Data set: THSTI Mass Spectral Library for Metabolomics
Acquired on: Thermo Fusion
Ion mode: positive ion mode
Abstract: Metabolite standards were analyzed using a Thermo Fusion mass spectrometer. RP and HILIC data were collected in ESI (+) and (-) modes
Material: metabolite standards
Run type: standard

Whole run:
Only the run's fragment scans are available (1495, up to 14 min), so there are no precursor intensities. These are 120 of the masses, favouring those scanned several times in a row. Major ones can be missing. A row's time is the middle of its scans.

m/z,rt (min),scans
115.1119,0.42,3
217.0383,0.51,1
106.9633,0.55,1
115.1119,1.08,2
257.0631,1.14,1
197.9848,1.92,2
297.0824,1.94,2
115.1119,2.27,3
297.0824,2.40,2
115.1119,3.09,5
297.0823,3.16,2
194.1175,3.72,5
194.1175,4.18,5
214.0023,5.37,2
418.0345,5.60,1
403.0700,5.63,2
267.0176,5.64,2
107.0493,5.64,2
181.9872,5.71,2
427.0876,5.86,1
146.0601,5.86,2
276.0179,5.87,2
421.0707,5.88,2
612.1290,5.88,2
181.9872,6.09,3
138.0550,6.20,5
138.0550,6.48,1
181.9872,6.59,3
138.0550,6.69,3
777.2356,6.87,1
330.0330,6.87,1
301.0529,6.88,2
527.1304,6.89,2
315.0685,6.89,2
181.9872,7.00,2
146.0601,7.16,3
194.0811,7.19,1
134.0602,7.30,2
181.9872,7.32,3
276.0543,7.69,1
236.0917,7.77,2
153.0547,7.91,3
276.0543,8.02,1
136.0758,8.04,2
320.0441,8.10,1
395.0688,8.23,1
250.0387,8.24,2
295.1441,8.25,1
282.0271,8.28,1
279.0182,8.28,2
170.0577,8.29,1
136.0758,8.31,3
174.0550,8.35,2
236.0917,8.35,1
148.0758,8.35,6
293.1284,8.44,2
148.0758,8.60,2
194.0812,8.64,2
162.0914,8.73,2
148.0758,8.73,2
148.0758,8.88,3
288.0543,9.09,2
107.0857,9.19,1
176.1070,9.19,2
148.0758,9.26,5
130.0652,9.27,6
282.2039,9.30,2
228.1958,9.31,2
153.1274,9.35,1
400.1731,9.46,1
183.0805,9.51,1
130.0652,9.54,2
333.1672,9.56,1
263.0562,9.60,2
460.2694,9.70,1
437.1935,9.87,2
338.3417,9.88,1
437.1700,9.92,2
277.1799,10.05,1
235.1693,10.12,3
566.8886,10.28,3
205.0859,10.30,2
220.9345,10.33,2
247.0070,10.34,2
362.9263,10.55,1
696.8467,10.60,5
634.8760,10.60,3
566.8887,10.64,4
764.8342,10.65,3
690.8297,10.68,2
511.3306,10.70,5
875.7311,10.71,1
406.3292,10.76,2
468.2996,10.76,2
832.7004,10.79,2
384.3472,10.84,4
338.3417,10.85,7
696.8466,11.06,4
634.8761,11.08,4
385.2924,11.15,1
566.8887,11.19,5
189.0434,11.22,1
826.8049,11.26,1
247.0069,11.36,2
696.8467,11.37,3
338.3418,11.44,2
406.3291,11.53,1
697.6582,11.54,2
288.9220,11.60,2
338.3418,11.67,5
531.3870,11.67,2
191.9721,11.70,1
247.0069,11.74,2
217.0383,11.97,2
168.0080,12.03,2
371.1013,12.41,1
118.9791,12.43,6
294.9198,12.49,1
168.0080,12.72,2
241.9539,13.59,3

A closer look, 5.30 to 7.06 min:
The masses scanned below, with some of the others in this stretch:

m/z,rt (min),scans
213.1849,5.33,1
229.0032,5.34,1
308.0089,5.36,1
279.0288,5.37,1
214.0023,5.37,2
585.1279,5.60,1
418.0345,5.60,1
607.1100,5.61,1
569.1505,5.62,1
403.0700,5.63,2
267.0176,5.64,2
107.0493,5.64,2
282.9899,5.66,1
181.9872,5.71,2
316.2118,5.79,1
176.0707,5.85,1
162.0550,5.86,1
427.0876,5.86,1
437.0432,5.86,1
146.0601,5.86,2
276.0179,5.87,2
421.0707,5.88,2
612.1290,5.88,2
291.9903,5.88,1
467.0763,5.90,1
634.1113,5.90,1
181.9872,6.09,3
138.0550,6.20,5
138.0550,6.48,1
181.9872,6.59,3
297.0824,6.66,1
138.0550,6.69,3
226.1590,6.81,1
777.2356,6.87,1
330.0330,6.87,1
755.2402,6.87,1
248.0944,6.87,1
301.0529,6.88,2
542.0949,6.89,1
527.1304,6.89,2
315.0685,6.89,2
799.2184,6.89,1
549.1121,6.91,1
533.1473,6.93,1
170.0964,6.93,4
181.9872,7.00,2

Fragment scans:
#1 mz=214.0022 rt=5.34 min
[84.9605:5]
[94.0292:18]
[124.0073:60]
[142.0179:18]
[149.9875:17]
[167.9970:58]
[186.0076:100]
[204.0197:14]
Neutral losses: CO to 186.0076, CH2O2 to 167.9970, CH2O2 + H2O to 149.9875. By mass alone: 94.0292 C5H4NO+.

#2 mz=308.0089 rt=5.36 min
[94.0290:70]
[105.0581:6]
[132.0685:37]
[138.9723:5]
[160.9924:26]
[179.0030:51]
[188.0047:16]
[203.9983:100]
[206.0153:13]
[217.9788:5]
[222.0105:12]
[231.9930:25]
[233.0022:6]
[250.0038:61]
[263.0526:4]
By mass alone: 94.0290 C5H4NO+.

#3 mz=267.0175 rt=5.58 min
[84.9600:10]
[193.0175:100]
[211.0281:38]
Likely metal adduct ion.

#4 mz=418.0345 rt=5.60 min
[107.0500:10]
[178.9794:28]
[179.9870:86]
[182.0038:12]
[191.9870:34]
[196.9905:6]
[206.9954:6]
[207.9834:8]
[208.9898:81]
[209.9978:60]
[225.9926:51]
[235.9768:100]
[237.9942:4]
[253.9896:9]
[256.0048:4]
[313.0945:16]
Formula candidates: C17H12N3O8S+, score 0.42. By mass alone: 107.0500 C7H7O+.

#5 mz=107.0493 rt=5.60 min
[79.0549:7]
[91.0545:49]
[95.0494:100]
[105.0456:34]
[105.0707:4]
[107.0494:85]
Composition C7H7O+; not identified further.
Fragment ions: 79.0549 C6H7+ (CO lost)

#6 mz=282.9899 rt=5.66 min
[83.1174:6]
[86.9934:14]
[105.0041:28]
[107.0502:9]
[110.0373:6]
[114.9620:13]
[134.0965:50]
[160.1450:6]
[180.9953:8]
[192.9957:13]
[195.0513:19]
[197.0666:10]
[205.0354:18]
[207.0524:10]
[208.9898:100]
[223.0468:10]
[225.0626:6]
Neutral losses: C2H2O3 to 208.9898.

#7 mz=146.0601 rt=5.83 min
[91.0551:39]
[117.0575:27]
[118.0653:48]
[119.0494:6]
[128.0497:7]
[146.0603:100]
Composition C9H8NO+; not identified further.
Fragment ions: 91.0551 C7H7+ (C2HNO lost) | 117.0575 C8H7N+• | 118.0653 C8H8N+ (CO lost) | 119.0494 C8H7O+ (HCN lost) | 128.0497 C9H6N+ (H2O lost) | 146.0603 C9H8NO+ precursor

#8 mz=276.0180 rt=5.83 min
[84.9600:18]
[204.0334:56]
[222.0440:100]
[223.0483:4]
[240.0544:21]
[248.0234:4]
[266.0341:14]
Likely metal adduct ion.

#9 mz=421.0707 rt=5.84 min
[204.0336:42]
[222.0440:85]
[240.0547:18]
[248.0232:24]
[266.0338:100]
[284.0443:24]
Formula candidates: C18H17N2O8S+, score 0.26.

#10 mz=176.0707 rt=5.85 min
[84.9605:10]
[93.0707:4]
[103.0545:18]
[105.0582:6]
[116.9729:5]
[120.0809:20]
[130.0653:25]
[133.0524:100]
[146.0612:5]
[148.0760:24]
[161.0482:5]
Likely formula C10H9NO2 ([M+H]+, ion C10H10NO2+).
Fragment ions: 93.0707 C7H9+ (C3HNO2 lost) | 103.0545 C8H7+ (C2H3NO2 lost) | 120.0809 C8H10N+ (C2O2 lost) | 130.0653 C9H8N+ (CH2O2 lost) | 133.0524 C8H7NO+• | 146.0612 C9H8NO+ (CH2O lost) | 148.0760 C9H10NO+ (CO lost)

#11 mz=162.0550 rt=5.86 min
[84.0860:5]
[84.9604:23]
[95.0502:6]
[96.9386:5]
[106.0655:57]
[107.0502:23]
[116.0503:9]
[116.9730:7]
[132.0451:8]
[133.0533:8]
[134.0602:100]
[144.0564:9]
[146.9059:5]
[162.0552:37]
Likely formula C9H7NO2 ([M+H]+, ion C9H8NO2+). Likely class: Indoles and derivatives.
Fragment ions: 95.0502 C6H7O+ (C3HNO lost) | 106.0655 C7H8N+ (C2O2 lost) | 107.0502 C7H7O+ (C2HNO lost) | 116.0503 C8H6N+ (CH2O2 lost) | 132.0451 C8H6NO+ (CH2O lost) | 134.0602 C8H8NO+ (CO lost) | 162.0552 C9H8NO2+ precursor
Ranked candidates for C9H7NO2 [M+H]+: 7% 5-hydroxy-1H-indole-3-carbaldehyde, O=Cc1c[nH]c2ccc(O)cc12 | 6% 6-hydroxy-1H-indole-3-carbaldehyde, O=Cc1c[nH]c2cc(O)ccc12 | 87% other

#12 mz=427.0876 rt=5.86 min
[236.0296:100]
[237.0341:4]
No annotation.

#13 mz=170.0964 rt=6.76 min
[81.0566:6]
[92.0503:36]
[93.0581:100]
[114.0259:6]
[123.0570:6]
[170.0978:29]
Composition C12H12N+; not identified further.
Fragment ions: 92.0503 C6H6N+ (C6H6 lost) | 93.0581 C6H7N+• | 170.0978 C12H12N+ precursor

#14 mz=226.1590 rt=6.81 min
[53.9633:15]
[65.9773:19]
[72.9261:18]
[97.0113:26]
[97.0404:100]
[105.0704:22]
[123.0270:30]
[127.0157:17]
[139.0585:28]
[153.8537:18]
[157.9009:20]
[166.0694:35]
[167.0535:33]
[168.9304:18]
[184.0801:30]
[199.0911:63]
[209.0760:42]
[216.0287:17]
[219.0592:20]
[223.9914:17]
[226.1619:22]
By mass alone: 105.0704 C8H9+.

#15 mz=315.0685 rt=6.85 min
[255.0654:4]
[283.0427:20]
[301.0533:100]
Formula candidates: C17H15O4S+, score 0.58. The first would be C17H14O4S as [M+H]+. Assuming C17H15O4S+: fragments: 301.0533 C16H13O4S+, 283.0427 C16H11O3S+, 255.0654 C15H11O4+. Neutral losses: CH4O to 283.0427.

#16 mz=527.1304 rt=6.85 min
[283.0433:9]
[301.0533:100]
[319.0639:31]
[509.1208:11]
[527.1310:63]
Formula candidates: C26H27N2O6S2+, score 0.47; C20H28N2NaO11S+, score 0.45. Neutral losses: H2O to 509.1208.

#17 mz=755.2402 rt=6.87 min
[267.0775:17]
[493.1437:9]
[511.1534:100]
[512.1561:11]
Formula candidates: C35H39N4O15+, score 0.11.

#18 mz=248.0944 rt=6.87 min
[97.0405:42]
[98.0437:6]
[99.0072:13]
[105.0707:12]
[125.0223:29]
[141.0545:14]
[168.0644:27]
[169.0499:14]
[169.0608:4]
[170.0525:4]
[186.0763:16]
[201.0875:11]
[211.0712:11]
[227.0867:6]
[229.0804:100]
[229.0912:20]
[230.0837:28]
By mass alone: 105.0707 C8H9+.

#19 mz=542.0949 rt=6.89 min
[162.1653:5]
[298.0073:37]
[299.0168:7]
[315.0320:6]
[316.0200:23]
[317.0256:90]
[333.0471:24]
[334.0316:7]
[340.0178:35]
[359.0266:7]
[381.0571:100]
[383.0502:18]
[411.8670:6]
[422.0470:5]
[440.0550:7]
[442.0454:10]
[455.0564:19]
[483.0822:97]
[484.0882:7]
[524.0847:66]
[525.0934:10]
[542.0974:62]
Neutral losses: H2O to 524.0847.

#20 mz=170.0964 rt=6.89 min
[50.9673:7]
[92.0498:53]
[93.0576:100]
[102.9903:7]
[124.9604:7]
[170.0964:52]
Composition C12H12N+; not identified further.
Fragment ions: 92.0498 C6H6N+ (C6H6 lost) | 93.0576 C6H7N+• | 170.0964 C12H12N+ precursor

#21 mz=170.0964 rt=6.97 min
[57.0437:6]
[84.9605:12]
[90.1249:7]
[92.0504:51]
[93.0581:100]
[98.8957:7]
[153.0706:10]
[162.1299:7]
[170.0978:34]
Composition C12H12N+; not identified further.
Fragment ions: 92.0504 C6H6N+ (C6H6 lost) | 93.0581 C6H7N+• | 153.0706 C12H9+ (NH3 lost) | 170.0978 C12H12N+ precursor

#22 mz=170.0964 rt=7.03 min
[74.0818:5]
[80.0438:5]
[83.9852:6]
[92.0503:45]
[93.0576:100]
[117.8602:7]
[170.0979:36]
Composition C12H12N+; not identified further.
Fragment ions: 92.0503 C6H6N+ (C6H6 lost) | 93.0576 C6H7N+• | 170.0979 C12H12N+ precursor

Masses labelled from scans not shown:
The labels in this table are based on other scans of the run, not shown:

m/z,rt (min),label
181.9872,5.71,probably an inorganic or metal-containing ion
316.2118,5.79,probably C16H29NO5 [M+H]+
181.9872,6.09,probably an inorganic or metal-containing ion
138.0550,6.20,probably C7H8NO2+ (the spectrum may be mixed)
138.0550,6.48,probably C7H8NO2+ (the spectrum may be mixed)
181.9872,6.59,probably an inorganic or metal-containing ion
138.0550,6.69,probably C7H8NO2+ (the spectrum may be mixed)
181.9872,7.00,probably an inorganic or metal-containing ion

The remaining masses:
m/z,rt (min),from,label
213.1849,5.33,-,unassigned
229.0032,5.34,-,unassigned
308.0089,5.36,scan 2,unassigned
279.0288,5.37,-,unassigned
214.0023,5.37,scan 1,unassigned
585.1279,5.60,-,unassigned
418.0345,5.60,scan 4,unassigned
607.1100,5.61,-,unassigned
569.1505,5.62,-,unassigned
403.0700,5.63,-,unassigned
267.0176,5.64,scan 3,probably a metal adduct ion
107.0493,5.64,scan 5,C7H7O+
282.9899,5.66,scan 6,unassigned
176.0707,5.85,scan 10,probably C10H9NO2 [M+H]+
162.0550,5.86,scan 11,probably C9H7NO2 [M+H]+
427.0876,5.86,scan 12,unassigned
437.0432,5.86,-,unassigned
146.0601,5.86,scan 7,C9H8NO+
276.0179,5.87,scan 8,probably a metal adduct ion
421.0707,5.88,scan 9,unassigned
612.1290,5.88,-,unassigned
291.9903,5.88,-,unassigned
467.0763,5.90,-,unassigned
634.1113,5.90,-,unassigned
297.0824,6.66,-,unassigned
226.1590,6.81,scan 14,unassigned
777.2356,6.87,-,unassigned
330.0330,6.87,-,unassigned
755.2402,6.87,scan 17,unassigned
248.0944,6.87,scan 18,unassigned
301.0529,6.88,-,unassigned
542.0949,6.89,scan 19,unassigned
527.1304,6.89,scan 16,unassigned
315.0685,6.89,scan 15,unassigned
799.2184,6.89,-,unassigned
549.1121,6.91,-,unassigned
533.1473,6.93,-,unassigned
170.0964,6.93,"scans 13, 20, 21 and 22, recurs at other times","C12H12N+ (perhaps background, or a peak's tail)"